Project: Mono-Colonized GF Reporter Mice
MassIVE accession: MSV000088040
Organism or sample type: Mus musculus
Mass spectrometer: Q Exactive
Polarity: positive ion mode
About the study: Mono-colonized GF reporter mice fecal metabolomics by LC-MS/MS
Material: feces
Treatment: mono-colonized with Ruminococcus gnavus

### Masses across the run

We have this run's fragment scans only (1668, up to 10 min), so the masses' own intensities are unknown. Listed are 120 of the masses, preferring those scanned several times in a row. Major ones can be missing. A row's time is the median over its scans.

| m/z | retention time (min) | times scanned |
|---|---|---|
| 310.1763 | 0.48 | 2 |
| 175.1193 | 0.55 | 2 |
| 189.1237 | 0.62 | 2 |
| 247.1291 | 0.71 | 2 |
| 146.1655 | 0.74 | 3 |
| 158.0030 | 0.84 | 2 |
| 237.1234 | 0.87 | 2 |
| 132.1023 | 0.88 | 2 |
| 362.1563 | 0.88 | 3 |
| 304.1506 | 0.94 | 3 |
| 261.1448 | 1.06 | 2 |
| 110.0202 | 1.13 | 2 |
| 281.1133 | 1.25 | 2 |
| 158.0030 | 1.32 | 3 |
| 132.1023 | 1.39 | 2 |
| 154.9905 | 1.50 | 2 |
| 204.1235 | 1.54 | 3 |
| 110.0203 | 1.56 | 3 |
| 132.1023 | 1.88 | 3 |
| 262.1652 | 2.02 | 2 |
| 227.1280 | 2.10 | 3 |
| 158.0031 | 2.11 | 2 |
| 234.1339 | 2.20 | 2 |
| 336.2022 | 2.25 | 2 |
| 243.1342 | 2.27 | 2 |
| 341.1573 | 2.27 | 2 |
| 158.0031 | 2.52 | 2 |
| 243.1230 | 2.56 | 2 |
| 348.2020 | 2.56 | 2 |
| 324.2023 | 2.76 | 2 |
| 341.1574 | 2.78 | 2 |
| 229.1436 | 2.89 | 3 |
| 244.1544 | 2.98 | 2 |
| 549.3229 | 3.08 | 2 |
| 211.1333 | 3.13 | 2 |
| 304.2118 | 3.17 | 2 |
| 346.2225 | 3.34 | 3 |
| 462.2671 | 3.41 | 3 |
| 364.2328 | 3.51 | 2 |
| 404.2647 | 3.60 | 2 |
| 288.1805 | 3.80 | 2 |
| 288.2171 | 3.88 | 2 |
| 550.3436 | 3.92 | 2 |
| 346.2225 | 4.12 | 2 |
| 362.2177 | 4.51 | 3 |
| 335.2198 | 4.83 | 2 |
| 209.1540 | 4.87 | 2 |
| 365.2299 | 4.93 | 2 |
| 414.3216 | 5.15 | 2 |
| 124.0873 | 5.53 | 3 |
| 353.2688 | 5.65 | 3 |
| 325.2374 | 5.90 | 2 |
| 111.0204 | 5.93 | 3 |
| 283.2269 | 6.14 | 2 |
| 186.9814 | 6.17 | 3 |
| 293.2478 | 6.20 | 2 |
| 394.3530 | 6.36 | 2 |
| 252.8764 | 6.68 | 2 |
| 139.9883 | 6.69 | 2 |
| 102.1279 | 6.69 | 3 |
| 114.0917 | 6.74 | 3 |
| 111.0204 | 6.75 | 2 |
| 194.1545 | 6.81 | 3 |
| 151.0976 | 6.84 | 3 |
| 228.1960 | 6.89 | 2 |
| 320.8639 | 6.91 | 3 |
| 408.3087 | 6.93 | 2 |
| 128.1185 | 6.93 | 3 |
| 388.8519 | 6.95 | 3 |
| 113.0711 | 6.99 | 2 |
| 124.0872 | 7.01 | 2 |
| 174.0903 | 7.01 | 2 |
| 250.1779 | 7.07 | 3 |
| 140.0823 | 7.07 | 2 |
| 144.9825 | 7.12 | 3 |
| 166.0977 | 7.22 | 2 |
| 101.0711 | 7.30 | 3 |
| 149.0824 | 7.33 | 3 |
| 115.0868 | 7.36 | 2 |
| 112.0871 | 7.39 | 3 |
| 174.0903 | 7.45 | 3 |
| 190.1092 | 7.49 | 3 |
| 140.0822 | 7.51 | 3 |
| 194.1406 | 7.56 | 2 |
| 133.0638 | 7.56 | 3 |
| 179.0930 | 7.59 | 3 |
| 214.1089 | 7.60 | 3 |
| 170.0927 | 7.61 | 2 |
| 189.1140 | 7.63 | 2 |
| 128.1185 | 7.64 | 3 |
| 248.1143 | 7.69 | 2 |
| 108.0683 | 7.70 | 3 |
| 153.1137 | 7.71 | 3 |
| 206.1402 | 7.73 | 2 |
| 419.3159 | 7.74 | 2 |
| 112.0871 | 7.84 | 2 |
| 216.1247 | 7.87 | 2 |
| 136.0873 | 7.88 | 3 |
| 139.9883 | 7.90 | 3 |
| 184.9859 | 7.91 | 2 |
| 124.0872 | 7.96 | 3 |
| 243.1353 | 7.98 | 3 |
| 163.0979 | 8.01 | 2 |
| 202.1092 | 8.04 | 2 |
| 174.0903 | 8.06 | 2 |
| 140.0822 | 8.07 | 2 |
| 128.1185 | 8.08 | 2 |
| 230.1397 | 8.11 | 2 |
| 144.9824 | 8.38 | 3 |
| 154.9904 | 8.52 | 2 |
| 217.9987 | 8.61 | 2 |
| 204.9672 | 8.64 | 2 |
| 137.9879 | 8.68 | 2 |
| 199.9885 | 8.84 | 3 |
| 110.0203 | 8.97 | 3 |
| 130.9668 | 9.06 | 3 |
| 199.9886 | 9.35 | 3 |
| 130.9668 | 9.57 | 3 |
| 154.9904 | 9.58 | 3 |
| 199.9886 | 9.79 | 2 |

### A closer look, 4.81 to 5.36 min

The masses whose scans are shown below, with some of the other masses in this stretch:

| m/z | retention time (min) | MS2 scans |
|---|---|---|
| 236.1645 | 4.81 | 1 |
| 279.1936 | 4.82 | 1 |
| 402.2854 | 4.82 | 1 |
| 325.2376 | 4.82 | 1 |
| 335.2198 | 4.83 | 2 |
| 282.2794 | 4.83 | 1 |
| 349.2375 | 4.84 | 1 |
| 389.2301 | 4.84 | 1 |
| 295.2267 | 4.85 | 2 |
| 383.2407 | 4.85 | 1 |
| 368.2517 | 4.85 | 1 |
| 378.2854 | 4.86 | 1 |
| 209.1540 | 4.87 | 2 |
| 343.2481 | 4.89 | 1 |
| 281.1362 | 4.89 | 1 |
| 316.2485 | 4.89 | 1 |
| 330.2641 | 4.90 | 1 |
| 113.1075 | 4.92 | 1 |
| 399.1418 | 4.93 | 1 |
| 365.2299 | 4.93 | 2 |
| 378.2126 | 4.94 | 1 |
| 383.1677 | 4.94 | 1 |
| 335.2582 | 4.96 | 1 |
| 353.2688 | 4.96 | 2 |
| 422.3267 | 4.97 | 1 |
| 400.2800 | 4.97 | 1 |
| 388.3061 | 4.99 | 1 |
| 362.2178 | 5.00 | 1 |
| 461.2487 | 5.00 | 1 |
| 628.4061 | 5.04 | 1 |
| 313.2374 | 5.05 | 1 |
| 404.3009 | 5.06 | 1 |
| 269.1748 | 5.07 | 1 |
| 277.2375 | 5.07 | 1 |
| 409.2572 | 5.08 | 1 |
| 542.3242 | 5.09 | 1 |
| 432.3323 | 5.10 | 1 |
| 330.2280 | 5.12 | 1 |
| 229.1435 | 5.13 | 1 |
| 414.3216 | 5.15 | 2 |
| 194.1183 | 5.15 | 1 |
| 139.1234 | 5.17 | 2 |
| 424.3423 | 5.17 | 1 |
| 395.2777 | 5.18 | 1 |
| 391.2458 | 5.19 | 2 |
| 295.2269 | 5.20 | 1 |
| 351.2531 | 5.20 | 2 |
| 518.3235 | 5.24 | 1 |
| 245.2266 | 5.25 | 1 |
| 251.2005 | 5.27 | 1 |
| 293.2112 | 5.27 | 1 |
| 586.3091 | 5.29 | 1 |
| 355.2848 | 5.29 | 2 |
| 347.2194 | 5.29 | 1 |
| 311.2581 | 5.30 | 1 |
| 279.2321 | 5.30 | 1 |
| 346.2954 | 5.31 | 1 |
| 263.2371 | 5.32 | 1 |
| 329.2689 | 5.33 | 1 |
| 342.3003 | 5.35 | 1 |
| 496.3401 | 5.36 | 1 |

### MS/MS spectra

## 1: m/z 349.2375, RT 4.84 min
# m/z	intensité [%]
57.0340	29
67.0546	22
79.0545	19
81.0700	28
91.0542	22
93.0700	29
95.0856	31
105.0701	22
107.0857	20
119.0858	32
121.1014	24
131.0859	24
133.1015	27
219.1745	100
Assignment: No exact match. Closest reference: Grindelic acid, CC1=CCC2C(C)(C)CCCC2(C)C12CCC(C)(CC(=O)O)O2 ([M+H]+ 321.2424), shifted by +27.9949 (+CO). (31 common, 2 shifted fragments) Formula C21H32O4, [M+H]+. The scaffold is a hypothesis.
Peak assignments:
  m/z 67.0546 C5H7+
  m/z 79.0545 C6H7+
  m/z 81.0700 C6H9+
  m/z 91.0542 C7H7+
  m/z 93.0700 C7H9+
  m/z 95.0856 C7H11+
  m/z 105.0701 C8H9+
  m/z 107.0857 C8H11+
  m/z 119.0858 C9H11+
  m/z 121.1014 C9H13+
  m/z 131.0859 C10H11+
  m/z 133.1015 C10H13+

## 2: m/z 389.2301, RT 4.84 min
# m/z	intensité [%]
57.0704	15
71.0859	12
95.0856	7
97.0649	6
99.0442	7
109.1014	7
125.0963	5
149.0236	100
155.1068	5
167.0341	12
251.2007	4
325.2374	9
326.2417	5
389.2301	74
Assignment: Ion formula probably C21H34NaO5+. Another ion of the same compound would help confirm this. Confidence 0.90.
Peak assignments:
  m/z 57.0704 C4H9+
  m/z 71.0859 C5H11+
  m/z 95.0856 C7H11+
  m/z 97.0649 C6H9O+
  m/z 99.0442 C5H7O2+
  m/z 109.1014 C8H13+
  m/z 125.0963 C8H13O+
  m/z 149.0236 C8H5O3+
  m/z 155.1068 C9H15O2+
  m/z 167.0341 C8H7O4+
  m/z 251.2007 C16H27O2+
  m/z 325.2374 C19H33O4+ (loss of C2HNaO)
  m/z 389.2301 C21H34NaO5+ precursor

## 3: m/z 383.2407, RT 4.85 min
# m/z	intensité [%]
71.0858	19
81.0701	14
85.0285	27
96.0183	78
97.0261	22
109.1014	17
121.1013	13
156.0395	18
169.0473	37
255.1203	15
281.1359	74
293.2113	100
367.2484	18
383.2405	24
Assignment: Likely formula C19H36O6 ([M+Na]+, ion C19H36NaO6+). Another ion of the same compound would help confirm this. Confidence 0.91.
Peak assignments:
  m/z 71.0858 C5H11+
  m/z 81.0701 C6H9+
  m/z 85.0285 C4H5O2+
  m/z 97.0261 C3H6NaO2+
  m/z 109.1014 C8H13+
  m/z 121.1013 C9H13+
  m/z 169.0473 C6H10NaO4+
  m/z 255.1203 C11H20NaO5+
  m/z 281.1359 C13H22NaO5+
  m/z 293.2113 C18H29O3+
  m/z 383.2405 C19H36NaO6+ precursor

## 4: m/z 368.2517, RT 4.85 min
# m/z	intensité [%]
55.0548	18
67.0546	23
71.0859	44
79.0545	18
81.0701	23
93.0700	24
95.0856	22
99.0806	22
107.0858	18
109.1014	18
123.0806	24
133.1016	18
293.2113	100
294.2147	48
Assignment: Small ions: 133.1016 C10H13+, 123.0806 C8H11O+, 109.1014 C8H13+, 107.0858 C8H11+, 99.0806 C6H11O+, 95.0856 C7H11+, 93.0700 C7H9+, 81.0701 C6H9+, 79.0545 C6H7+, 71.0859 C5H11+, 67.0546 C5H7+, 55.0548 C4H7+.

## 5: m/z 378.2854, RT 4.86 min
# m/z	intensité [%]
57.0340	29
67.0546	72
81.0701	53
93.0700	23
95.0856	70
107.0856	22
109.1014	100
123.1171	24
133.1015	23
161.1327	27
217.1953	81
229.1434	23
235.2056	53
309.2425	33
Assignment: Appears at about the same time as scan 3, and together they fit one molecule, C19H36O6, as [M+Na]+ there and [M+NH4]+ here. That would make the ion C19H40NO6+.
Peak assignments:
  m/z 57.0340 C3H5O+
  m/z 67.0546 C5H7+
  m/z 81.0701 C6H9+
  m/z 93.0700 C7H9+
  m/z 95.0856 C7H11+
  m/z 107.0856 C8H11+
  m/z 109.1014 C8H13+
  m/z 123.1171 C9H15+
  m/z 133.1015 C10H13+
  m/z 161.1327 C12H17+
  m/z 217.1953 C16H25+
  m/z 235.2056 C16H27O+

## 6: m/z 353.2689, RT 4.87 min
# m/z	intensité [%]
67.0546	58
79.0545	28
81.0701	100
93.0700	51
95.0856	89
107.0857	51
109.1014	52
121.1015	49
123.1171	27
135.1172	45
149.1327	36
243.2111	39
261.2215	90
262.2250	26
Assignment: Tentatively the lipid MG 18:3 (C21H36O4, [M+H]+). Confidence 0.57.
Peak assignments:
  m/z 67.0546 C5H7+
  m/z 79.0545 C6H7+
  m/z 81.0701 C6H9+
  m/z 93.0700 C7H9+
  m/z 95.0856 C7H11+
  m/z 107.0857 C8H11+
  m/z 109.1014 C8H13+
  m/z 121.1015 C9H13+
  m/z 123.1171 C9H15+
  m/z 135.1172 C10H15+
  m/z 149.1327 C11H17+
  m/z 243.2111 C18H27+
  m/z 261.2215 C18H29O+ (loss of C3H8O3)

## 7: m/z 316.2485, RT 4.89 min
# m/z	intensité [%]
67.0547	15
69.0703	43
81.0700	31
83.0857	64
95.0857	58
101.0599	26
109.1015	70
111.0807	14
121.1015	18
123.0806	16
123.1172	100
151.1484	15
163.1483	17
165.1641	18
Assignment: Ion formula C17H34NO4+; adduct and structure open. Confidence 1.00.
Peak assignments:
  m/z 67.0547 C5H7+
  m/z 69.0703 C5H9+
  m/z 81.0700 C6H9+
  m/z 83.0857 C6H11+
  m/z 95.0857 C7H11+
  m/z 101.0599 C5H9O2+
  m/z 109.1015 C8H13+
  m/z 111.0807 C7H11O+
  m/z 121.1015 C9H13+
  m/z 123.0806 C8H11O+
  m/z 123.1172 C9H15+
  m/z 151.1484 C11H19+
  m/z 163.1483 C12H19+
  m/z 165.1641 C12H21+

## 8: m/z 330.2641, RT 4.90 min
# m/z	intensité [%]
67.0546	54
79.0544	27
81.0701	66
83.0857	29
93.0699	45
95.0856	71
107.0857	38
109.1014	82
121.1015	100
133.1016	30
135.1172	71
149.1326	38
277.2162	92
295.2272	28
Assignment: Likely formula C18H32O4 ([M+NH4]+, ion C18H36NO4+). Confidence 0.96.
Peak assignments:
  m/z 67.0546 C5H7+
  m/z 79.0544 C6H7+
  m/z 81.0701 C6H9+
  m/z 83.0857 C6H11+
  m/z 93.0699 C7H9+
  m/z 95.0856 C7H11+
  m/z 107.0857 C8H11+
  m/z 109.1014 C8H13+
  m/z 121.1015 C9H13+
  m/z 133.1016 C10H13+
  m/z 135.1172 C10H15+
  m/z 149.1326 C11H17+
  m/z 277.2162 C18H29O2+ (loss of 2 H2O + NH3)
  m/z 295.2272 C18H31O3+ (loss of H2O + NH3)

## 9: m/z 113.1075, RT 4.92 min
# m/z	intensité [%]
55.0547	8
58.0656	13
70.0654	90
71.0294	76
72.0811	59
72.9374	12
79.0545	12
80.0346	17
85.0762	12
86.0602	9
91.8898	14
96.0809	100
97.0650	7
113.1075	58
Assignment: Ion formula C6H13N2+; adduct and structure open. Confidence 1.00.
Peak assignments:
  m/z 55.0547 C4H7+ (loss of C2H6N2)
  m/z 58.0656 C3H8N+ (loss of C3H5N)
  m/z 70.0654 C4H8N+ (loss of C2H5N)
  m/z 72.0811 C4H10N+ (loss of C2H3N)
  m/z 85.0762 C4H9N2+ (loss of C2H4)
  m/z 96.0809 C6H10N+ (loss of NH3)
  m/z 113.1075 C6H13N2+ precursor

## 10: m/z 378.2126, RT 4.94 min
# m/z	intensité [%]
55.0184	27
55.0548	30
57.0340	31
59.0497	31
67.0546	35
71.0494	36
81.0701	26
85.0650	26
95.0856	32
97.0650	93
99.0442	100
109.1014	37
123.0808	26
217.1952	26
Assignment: Ion formula C17H32NO8+; adduct and structure open. Confidence 0.91.
Peak assignments:
  m/z 55.0184 C3H3O+
  m/z 55.0548 C4H7+
  m/z 57.0340 C3H5O+
  m/z 59.0497 C3H7O+
  m/z 67.0546 C5H7+
  m/z 71.0494 C4H7O+
  m/z 81.0701 C6H9+
  m/z 85.0650 C5H9O+
  m/z 95.0856 C7H11+
  m/z 97.0650 C6H9O+
  m/z 99.0442 C5H7O2+
  m/z 109.1014 C8H13+
  m/z 123.0808 C8H11O+
  m/z 217.1952 C16H25+
Structure candidates for C17H28O8 [M+NH4]+, most likely first:
  C(OCC(COCC1CO1)(COCC1CO1)COCC1CO1)C1CO1, p=23%
  something else, p=77%

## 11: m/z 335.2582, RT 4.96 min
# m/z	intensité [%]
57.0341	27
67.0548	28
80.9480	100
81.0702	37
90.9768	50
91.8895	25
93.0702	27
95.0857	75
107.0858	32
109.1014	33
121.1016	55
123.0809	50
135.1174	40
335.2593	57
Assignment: Appears at about the same time as scan 6, and the two masses fit one molecule, C21H36O4, as [M+H]+ there and [M+H-H2O]+ here. The ion is then C21H35O3+.
Peak assignments:
  m/z 57.0341 C3H5O+
  m/z 67.0548 C5H7+
  m/z 81.0702 C6H9+
  m/z 93.0702 C7H9+
  m/z 95.0857 C7H11+
  m/z 107.0858 C8H11+
  m/z 109.1014 C8H13+
  m/z 121.1016 C9H13+
  m/z 123.0809 C8H11O+
  m/z 135.1174 C10H15+
  m/z 335.2593 C21H35O3+ precursor

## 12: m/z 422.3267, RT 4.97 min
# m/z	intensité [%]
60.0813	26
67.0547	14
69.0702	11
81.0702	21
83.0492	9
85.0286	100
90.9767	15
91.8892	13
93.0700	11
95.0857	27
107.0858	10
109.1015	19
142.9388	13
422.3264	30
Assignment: Ion formula C25H44NO4+; adduct and structure open. Confidence 0.99. Class: Fatty Acyls.
Peak assignments:
  m/z 60.0813 C3H10N+
  m/z 67.0547 C5H7+
  m/z 69.0702 C5H9+
  m/z 81.0702 C6H9+
  m/z 83.0492 C5H7O+
  m/z 85.0286 C4H5O2+
  m/z 93.0700 C7H9+
  m/z 95.0857 C7H11+
  m/z 107.0858 C8H11+
  m/z 109.1015 C8H13+
  m/z 422.3264 C25H44NO4+ precursor

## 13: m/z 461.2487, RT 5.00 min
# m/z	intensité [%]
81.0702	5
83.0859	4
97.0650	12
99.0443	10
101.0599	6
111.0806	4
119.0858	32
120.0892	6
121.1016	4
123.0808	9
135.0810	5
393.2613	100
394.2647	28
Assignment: Formula candidates: C21H37N2O9+ 0.10. Small ions: 135.0810 C9H11O+, 123.0808 C8H11O+, 119.0858 C9H11+, 101.0599 C5H9O2+, 99.0443 C5H7O2+, 97.0650 C6H9O+, 81.0702 C6H9+.

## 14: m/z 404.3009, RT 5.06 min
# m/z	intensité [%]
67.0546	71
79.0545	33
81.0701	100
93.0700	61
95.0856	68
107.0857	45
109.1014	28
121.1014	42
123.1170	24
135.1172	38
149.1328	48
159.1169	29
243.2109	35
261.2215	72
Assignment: Likely formula C21H38O6 ([M+NH4]+, ion C21H42NO6+). Confidence 0.98.
Peak assignments:
  m/z 67.0546 C5H7+
  m/z 79.0545 C6H7+
  m/z 81.0701 C6H9+
  m/z 93.0700 C7H9+
  m/z 95.0856 C7H11+
  m/z 107.0857 C8H11+
  m/z 109.1014 C8H13+
  m/z 121.1014 C9H13+
  m/z 123.1170 C9H15+
  m/z 135.1172 C10H15+
  m/z 149.1328 C11H17+
  m/z 159.1169 C12H15+
  m/z 243.2109 C18H27+
  m/z 261.2215 C18H29O+

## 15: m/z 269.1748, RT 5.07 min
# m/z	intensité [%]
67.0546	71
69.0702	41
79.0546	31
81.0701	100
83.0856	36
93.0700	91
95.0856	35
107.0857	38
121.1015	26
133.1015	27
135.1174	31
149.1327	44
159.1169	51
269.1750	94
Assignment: Ion formula C15H25O4+; adduct and structure open. Confidence 1.00.
Peak assignments:
  m/z 67.0546 C5H7+
  m/z 69.0702 C5H9+
  m/z 79.0546 C6H7+
  m/z 81.0701 C6H9+
  m/z 83.0856 C6H11+
  m/z 93.0700 C7H9+
  m/z 95.0856 C7H11+
  m/z 107.0857 C8H11+
  m/z 121.1015 C9H13+
  m/z 133.1015 C10H13+
  m/z 135.1174 C10H15+
  m/z 149.1327 C11H17+
  m/z 159.1169 C12H15+
  m/z 269.1750 C15H25O4+ precursor

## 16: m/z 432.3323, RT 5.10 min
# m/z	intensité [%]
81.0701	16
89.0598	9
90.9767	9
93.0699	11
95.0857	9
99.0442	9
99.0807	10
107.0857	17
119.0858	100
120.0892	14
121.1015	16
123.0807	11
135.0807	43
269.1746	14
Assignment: Ion formula probably C23H46NO6+. Another ion of the same compound would help confirm this. Confidence 0.89.
Peak assignments:
  m/z 81.0701 C6H9+
  m/z 93.0699 C7H9+
  m/z 95.0857 C7H11+
  m/z 99.0442 C5H7O2+
  m/z 99.0807 C6H11O+
  m/z 107.0857 C8H11+
  m/z 119.0858 C9H11+
  m/z 121.1015 C9H13+
  m/z 123.0807 C8H11O+
  m/z 135.0807 C9H11O+

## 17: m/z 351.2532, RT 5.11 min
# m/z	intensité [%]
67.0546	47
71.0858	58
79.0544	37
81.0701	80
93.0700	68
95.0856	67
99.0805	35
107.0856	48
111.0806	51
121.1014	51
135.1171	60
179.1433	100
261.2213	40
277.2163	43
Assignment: Ion formula C21H35O4+; adduct and structure open. Confidence 1.00.
Peak assignments:
  m/z 67.0546 C5H7+
  m/z 71.0858 C5H11+
  m/z 79.0544 C6H7+
  m/z 81.0701 C6H9+
  m/z 93.0700 C7H9+
  m/z 95.0856 C7H11+
  m/z 99.0805 C6H11O+
  m/z 107.0856 C8H11+
  m/z 111.0806 C7H11O+
  m/z 121.1014 C9H13+
  m/z 135.1171 C10H15+
  m/z 179.1433 C12H19O+
  m/z 261.2213 C18H29O+ (loss of C3H6O3)
  m/z 277.2163 C18H29O2+ (loss of C3H6O2)

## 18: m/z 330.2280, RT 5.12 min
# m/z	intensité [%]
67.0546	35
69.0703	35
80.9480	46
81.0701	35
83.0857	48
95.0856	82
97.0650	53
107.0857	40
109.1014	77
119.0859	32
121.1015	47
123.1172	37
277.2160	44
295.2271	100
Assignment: Ion formula probably C17H32NO5+. Confidence 0.57.
Peak assignments:
  m/z 67.0546 C5H7+
  m/z 69.0703 C5H9+
  m/z 81.0701 C6H9+
  m/z 83.0857 C6H11+
  m/z 95.0856 C7H11+
  m/z 97.0650 C6H9O+
  m/z 107.0857 C8H11+
  m/z 109.1014 C8H13+
  m/z 119.0859 C9H11+
  m/z 121.1015 C9H13+
  m/z 123.1172 C9H15+

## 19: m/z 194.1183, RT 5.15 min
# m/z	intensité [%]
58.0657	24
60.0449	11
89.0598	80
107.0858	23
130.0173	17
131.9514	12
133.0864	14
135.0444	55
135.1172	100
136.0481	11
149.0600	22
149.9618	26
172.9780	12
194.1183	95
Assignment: Ion formula probably C11H16NO2+. Confidence 0.80.
Peak assignments:
  m/z 58.0657 C3H8N+
  m/z 60.0449 C2H6NO+
  m/z 107.0858 C8H11+ (loss of C3H5NO2)
  m/z 135.0444 C8H7O2+ (loss of C3H9N)
  m/z 135.1172 C10H15+ (loss of CHNO2)
  m/z 149.0600 C9H9O2+ (loss of C2H7N)
  m/z 194.1183 C11H16NO2+ precursor

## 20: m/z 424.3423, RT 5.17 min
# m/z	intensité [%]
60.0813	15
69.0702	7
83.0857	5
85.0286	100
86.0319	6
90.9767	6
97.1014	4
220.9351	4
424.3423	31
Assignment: Ion formula C25H46NO4+; adduct and structure open. Confidence 1.00. Class: Fatty Acyls.
Peak assignments:
  m/z 60.0813 C3H10N+
  m/z 69.0702 C5H9+
  m/z 83.0857 C6H11+
  m/z 85.0286 C4H5O2+
  m/z 97.1014 C7H13+
  m/z 424.3423 C25H46NO4+ precursor

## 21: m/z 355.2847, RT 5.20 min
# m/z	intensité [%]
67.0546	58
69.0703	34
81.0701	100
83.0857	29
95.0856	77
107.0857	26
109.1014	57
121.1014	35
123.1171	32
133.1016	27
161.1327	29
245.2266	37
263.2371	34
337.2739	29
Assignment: Likely formula C21H38O4 ([M+H]+, ion C21H39O4+). Confidence 0.96.
Peak assignments:
  m/z 67.0546 C5H7+
  m/z 69.0703 C5H9+
  m/z 81.0701 C6H9+
  m/z 83.0857 C6H11+
  m/z 95.0856 C7H11+
  m/z 107.0857 C8H11+
  m/z 109.1014 C8H13+
  m/z 121.1014 C9H13+
  m/z 123.1171 C9H15+
  m/z 133.1016 C10H13+
  m/z 161.1327 C12H17+
  m/z 245.2266 C18H29+
  m/z 263.2371 C18H31O+ (loss of C3H8O3)
  m/z 337.2739 C21H37O3+ (loss of H2O)

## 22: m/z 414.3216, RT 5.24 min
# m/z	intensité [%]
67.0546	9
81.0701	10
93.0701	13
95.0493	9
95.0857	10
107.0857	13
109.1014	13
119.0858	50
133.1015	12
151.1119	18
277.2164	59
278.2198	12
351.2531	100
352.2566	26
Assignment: Likely formula C23H40O5 ([M+NH4]+, ion C23H44NO5+). Confidence 0.92.
Peak assignments:
  m/z 67.0546 C5H7+
  m/z 81.0701 C6H9+
  m/z 93.0701 C7H9+
  m/z 95.0493 C6H7O+
  m/z 95.0857 C7H11+
  m/z 107.0857 C8H11+
  m/z 109.1014 C8H13+
  m/z 119.0858 C9H11+
  m/z 133.1015 C10H13+
  m/z 151.1119 C10H15O+
  m/z 351.2531 C21H35O4+

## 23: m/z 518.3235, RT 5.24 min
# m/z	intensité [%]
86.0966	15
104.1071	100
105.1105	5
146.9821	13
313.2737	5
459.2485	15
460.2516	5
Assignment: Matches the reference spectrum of LPC 16:0: C24H50NO7P, ion [M+Na]+. The spectrum gives chain length, not branching or attachment site. (lysophosphatidylcholine).
Peak assignments:
  m/z 86.0966 C5H12N+
  m/z 104.1071 C5H14NO+
  m/z 146.9821 C2H5NaO4P+
  m/z 313.2737 C19H37O3+
  m/z 459.2485 C21H41NaO7P+ (loss of C3H9N)

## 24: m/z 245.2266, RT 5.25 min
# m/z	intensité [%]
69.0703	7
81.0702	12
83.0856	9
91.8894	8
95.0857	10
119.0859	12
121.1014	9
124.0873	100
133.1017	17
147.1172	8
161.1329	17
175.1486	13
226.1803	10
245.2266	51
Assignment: Ion formula C18H29+; adduct and structure open.

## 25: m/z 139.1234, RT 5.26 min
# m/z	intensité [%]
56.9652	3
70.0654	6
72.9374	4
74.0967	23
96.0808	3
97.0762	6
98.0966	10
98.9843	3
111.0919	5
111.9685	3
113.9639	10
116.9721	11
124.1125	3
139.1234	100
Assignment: Ion formula probably C8H15N2+. The call may need more than this one scan. Confidence 0.73.
Peak assignments:
  m/z 70.0654 C4H8N+ (loss of C4H7N)
  m/z 74.0967 C4H12N+ (loss of C4H3N)
  m/z 96.0808 C6H10N+ (loss of C2H5N)
  m/z 97.0762 C5H9N2+ (loss of C3H6)
  m/z 98.0966 C6H12N+ (loss of C2H3N)
  m/z 111.0919 C6H11N2+ (loss of C2H4)
  m/z 139.1234 C8H15N2+ precursor

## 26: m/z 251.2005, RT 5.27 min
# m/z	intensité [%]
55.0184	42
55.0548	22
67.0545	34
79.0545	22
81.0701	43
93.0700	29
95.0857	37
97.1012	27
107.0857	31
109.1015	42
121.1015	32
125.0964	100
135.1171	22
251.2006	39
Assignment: Ion formula C16H27O2+; adduct and structure open. Confidence 1.00.
Peak assignments:
  m/z 55.0184 C3H3O+
  m/z 55.0548 C4H7+
  m/z 67.0545 C5H7+
  m/z 79.0545 C6H7+
  m/z 81.0701 C6H9+
  m/z 93.0700 C7H9+
  m/z 95.0857 C7H11+
  m/z 97.1012 C7H13+
  m/z 107.0857 C8H11+
  m/z 109.1015 C8H13+
  m/z 121.1015 C9H13+
  m/z 125.0964 C8H13O+
  m/z 135.1171 C10H15+
  m/z 251.2006 C16H27O2+ precursor

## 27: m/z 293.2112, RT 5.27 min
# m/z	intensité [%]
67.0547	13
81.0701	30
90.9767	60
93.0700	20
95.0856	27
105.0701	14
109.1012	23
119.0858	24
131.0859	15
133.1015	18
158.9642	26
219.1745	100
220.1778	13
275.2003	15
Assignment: Ion formula C18H29O3+; adduct and structure open. Confidence 0.99.
Peak assignments:
  m/z 67.0547 C5H7+
  m/z 81.0701 C6H9+
  m/z 93.0700 C7H9+
  m/z 95.0856 C7H11+
  m/z 105.0701 C8H9+
  m/z 109.1012 C8H13+
  m/z 119.0858 C9H11+
  m/z 131.0859 C10H11+
  m/z 133.1015 C10H13+
  m/z 219.1745 C15H23O+ (loss of C3H6O2)
  m/z 275.2003 C18H27O2+ (loss of H2O)

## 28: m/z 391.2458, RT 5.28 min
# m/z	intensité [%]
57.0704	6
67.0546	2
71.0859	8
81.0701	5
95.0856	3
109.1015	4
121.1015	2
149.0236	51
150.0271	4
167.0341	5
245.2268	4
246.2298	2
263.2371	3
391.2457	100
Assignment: Ion formula C21H36NaO5+; adduct and structure open. Another ion of the same compound would help confirm this. Confidence 0.96.
Peak assignments:
  m/z 57.0704 C4H9+
  m/z 67.0546 C5H7+
  m/z 71.0859 C5H11+
  m/z 81.0701 C6H9+
  m/z 95.0856 C7H11+
  m/z 109.1015 C8H13+
  m/z 121.1015 C9H13+
  m/z 149.0236 C8H5O3+
  m/z 167.0341 C8H7O4+
  m/z 245.2268 C18H29+
  m/z 263.2371 C18H31O+
  m/z 391.2457 C21H36NaO5+ precursor

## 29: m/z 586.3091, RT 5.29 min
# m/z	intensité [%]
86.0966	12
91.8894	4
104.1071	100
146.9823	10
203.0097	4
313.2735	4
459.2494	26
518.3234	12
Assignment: Small ions: 104.1071 C5H14NO+, 86.0966 C5H12N+. Commonly read as 104.1071 (choline), though other structures fit.

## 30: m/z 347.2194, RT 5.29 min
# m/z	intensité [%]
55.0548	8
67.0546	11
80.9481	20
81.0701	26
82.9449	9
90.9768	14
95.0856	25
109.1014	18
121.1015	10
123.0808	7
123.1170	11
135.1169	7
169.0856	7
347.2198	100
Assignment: Likely formula C19H32O4 ([M+Na]+, ion C19H32NaO4+). A better scan would help confirm this. Confidence 0.74.
Peak assignments:
  m/z 55.0548 C4H7+
  m/z 67.0546 C5H7+
  m/z 81.0701 C6H9+
  m/z 95.0856 C7H11+
  m/z 109.1014 C8H13+
  m/z 121.1015 C9H13+
  m/z 123.0808 C8H11O+
  m/z 123.1170 C9H15+
  m/z 135.1169 C10H15+
  m/z 169.0856 C9H13O3+
  m/z 347.2198 C19H32NaO4+ precursor

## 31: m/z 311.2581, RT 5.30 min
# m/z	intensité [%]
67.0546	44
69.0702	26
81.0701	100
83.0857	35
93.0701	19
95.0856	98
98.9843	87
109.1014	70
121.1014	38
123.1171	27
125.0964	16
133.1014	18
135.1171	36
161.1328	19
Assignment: Ion formula C19H35O3+; adduct and structure open. Confidence 1.00. Class: Fatty Acyls.
Peak assignments:
  m/z 67.0546 C5H7+
  m/z 69.0702 C5H9+
  m/z 81.0701 C6H9+
  m/z 83.0857 C6H11+
  m/z 93.0701 C7H9+
  m/z 95.0856 C7H11+
  m/z 109.1014 C8H13+
  m/z 121.1014 C9H13+
  m/z 123.1171 C9H15+
  m/z 125.0964 C8H13O+
  m/z 133.1014 C10H13+
  m/z 135.1171 C10H15+
  m/z 161.1328 C12H17+

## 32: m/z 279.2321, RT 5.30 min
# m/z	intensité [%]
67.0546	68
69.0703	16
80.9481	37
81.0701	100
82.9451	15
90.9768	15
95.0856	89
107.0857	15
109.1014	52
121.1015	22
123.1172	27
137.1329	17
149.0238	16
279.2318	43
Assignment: Ion formula C18H31O2+; adduct and structure open. Confidence 1.00.
Peak assignments:
  m/z 67.0546 C5H7+
  m/z 69.0703 C5H9+
  m/z 81.0701 C6H9+
  m/z 95.0856 C7H11+
  m/z 107.0857 C8H11+
  m/z 109.1014 C8H13+
  m/z 121.1015 C9H13+
  m/z 123.1172 C9H15+
  m/z 137.1329 C10H17+
  m/z 279.2318 C18H31O2+ precursor

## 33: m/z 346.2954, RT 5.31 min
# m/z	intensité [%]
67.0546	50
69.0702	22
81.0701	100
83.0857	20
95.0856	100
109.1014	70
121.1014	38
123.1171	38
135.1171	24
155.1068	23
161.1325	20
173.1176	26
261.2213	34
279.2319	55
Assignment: Likely formula C19H36O4 ([M+NH4]+, ion C19H40NO4+). Confidence 0.94.
Peak assignments:
  m/z 67.0546 C5H7+
  m/z 69.0702 C5H9+
  m/z 81.0701 C6H9+
  m/z 83.0857 C6H11+
  m/z 95.0856 C7H11+
  m/z 109.1014 C8H13+
  m/z 121.1014 C9H13+
  m/z 123.1171 C9H15+
  m/z 135.1171 C10H15+
  m/z 155.1068 C9H15O2+
  m/z 161.1325 C12H17+
  m/z 173.1176 C9H17O3+
  m/z 261.2213 C18H29O+
  m/z 279.2319 C18H31O2+

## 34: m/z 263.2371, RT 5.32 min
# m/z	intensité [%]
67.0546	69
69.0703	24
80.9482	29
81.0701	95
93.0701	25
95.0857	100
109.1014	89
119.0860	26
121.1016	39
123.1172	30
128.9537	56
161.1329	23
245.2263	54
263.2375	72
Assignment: Ion formula C18H31O+; adduct and structure open. Confidence 1.00. Class: Fatty Acyls.
Peak assignments:
  m/z 67.0546 C5H7+
  m/z 69.0703 C5H9+
  m/z 81.0701 C6H9+
  m/z 93.0701 C7H9+
  m/z 95.0857 C7H11+
  m/z 109.1014 C8H13+
  m/z 119.0860 C9H11+
  m/z 121.1016 C9H13+
  m/z 123.1172 C9H15+
  m/z 161.1329 C12H17+
  m/z 245.2263 C18H29+ (loss of H2O)
  m/z 263.2375 C18H31O+ precursor

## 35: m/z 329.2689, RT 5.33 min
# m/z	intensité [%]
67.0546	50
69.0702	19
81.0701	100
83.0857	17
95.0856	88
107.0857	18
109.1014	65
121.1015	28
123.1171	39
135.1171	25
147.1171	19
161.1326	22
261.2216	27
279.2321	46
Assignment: Elutes with scan 33, and together they fit one molecule, C19H36O4, as [M+NH4]+ there and [M+H]+ here. The ion is then C19H37O4+.
Peak assignments:
  m/z 67.0546 C5H7+
  m/z 69.0702 C5H9+
  m/z 81.0701 C6H9+
  m/z 83.0857 C6H11+
  m/z 95.0856 C7H11+
  m/z 107.0857 C8H11+
  m/z 109.1014 C8H13+
  m/z 121.1015 C9H13+
  m/z 123.1171 C9H15+
  m/z 135.1171 C10H15+
  m/z 147.1171 C11H15+
  m/z 161.1326 C12H17+
  m/z 261.2216 C18H29O+
  m/z 279.2321 C18H31O2+

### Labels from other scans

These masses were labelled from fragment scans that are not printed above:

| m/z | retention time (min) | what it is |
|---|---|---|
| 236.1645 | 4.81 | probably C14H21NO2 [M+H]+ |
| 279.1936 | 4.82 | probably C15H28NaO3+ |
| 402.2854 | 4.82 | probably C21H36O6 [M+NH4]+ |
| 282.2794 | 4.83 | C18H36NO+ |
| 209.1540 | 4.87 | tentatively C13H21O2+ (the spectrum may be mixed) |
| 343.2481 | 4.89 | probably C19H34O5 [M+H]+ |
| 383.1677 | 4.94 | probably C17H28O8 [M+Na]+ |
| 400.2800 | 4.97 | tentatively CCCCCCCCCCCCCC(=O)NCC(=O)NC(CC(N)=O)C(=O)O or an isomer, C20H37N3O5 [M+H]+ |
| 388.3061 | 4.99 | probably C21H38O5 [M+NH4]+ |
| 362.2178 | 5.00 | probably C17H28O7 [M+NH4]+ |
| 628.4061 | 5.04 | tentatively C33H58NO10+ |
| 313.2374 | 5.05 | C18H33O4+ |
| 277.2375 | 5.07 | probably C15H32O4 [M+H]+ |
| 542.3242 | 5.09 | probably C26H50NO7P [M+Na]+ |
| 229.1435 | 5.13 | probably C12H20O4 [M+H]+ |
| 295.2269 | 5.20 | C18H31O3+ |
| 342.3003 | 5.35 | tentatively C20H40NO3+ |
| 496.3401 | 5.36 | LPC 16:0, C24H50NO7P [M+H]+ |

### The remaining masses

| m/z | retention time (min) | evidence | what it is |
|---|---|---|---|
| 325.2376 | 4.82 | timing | probably [M+H-H2O]+ of the molecule that gives 343.2481 (C19H34O5) |
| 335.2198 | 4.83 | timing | probably [M+Na]+ of the molecule that gives 330.2641 (C18H32O4) |
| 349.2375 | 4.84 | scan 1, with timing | probably [M+H-2H2O]+ of the molecule that gives 402.2854 (C21H36O6) |
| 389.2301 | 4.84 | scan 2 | tentatively C21H34NaO5+ |
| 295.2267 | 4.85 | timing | probably [M+H-H2O]+ of the molecule that gives 330.2641 (C18H32O4) |
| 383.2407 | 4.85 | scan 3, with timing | probably [M+Na]+ of the molecule that gives 378.2854 (C19H36O6) |
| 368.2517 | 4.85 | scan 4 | unknown |
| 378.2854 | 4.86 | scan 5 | probably C19H36O6 [M+NH4]+ |
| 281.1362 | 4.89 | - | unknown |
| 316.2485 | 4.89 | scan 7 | C17H34NO4+ |
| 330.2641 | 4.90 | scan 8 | probably C18H32O4 [M+NH4]+ |
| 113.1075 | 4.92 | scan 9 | C6H13N2+ |
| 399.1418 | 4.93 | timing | probably [M+K]+ of the molecule that gives 383.1677 (C17H28O8) |
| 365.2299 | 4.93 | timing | probably [M+Na]+ of the molecule that gives 343.2481 (C19H34O5) |
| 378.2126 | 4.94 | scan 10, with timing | probably [M+NH4]+ of the molecule that gives 383.1677 (C17H28O8) |
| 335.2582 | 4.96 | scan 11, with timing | probably [M+H-H2O]+ of the molecule that gives 353.2688 (tentatively MG 18:3) |
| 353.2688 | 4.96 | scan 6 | tentatively MG 18:3, C21H36O4 [M+H]+ |
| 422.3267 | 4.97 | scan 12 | C25H44NO4+ |
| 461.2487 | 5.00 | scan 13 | unknown |
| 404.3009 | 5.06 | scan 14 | probably C21H38O6 [M+NH4]+ |
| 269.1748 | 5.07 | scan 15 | C15H25O4+ |
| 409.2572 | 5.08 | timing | probably [M+Na]+ of the molecule that gives 404.3009 (C21H38O6) |
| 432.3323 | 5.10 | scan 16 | tentatively C23H46NO6+ |
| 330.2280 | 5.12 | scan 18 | tentatively C17H32NO5+ |
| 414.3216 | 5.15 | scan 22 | probably C23H40O5 [M+NH4]+ |
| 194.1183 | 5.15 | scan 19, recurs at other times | tentatively C11H16NO2+ (perhaps background, or a peak's tail) |
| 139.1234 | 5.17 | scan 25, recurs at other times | tentatively C8H15N2+ (perhaps background, or a peak's tail) |
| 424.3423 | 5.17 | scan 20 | C25H46NO4+ |
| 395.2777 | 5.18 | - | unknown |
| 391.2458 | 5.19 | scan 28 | probably C21H36NaO5+ |
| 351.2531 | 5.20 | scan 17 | C21H35O4+ |
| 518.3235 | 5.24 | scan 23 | putatively LPC 16:0, C24H50NO7P [M+Na]+ |
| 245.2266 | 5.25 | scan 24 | probably C18H29+ |
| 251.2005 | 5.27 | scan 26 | C16H27O2+ |
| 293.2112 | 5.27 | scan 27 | C18H29O3+ |
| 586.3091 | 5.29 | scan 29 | unknown |
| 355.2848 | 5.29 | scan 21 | probably C21H38O4 [M+H]+ |
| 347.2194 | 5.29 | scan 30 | probably C19H32O4 [M+Na]+ |
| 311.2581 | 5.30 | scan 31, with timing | probably [M+H-H2O]+ of the molecule that gives 329.2689 (C19H36O4) |
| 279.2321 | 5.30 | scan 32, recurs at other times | C18H31O2+ (perhaps background, or a peak's tail) |
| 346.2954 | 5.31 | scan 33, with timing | probably [M+NH4]+ of the molecule that gives 329.2689 (C19H36O4) |
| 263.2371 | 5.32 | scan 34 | C18H31O+ |
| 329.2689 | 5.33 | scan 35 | probably C19H36O4 [M+H]+ |

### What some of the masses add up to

- At 4.82 min, 2 masses probably come from one molecule, C21H36O6: 402.2854 [M+NH4]+ and 349.2375 [M+H-2H2O]+.
- At 4.86 min, 2 masses probably come from one molecule, C19H36O6: 378.2854 [M+NH4]+ and 383.2407 [M+Na]+.
- At 4.89 min, 3 masses probably come from one molecule, C19H34O5: 343.2481 [M+H]+, 365.2299 [M+Na]+ and 325.2376 [M+H-H2O]+.
- At 4.90 min, 3 masses probably come from one molecule, C18H32O4: 330.2641 [M+NH4]+, 335.2198 [M+Na]+ and 295.2267 [M+H-H2O]+.
- At 4.94 min, 3 masses probably come from one molecule, C17H28O8: 383.1677 [M+Na]+, 378.2126 [M+NH4]+ and 399.1418 [M+K]+.
- At 4.96 min, 2 masses probably come from one molecule, tentatively MG 18:3 (C21H36O4): 353.2688 [M+H]+ and 335.2582 [M+H-H2O]+.
- At 5.06 min, 2 masses probably come from one molecule, C21H38O6: 404.3009 [M+NH4]+ and 409.2572 [M+Na]+.
- At 5.33 min, 3 masses probably come from one molecule, C19H36O4: 329.2689 [M+H]+, 346.2954 [M+NH4]+ and 311.2581 [M+H-H2O]+.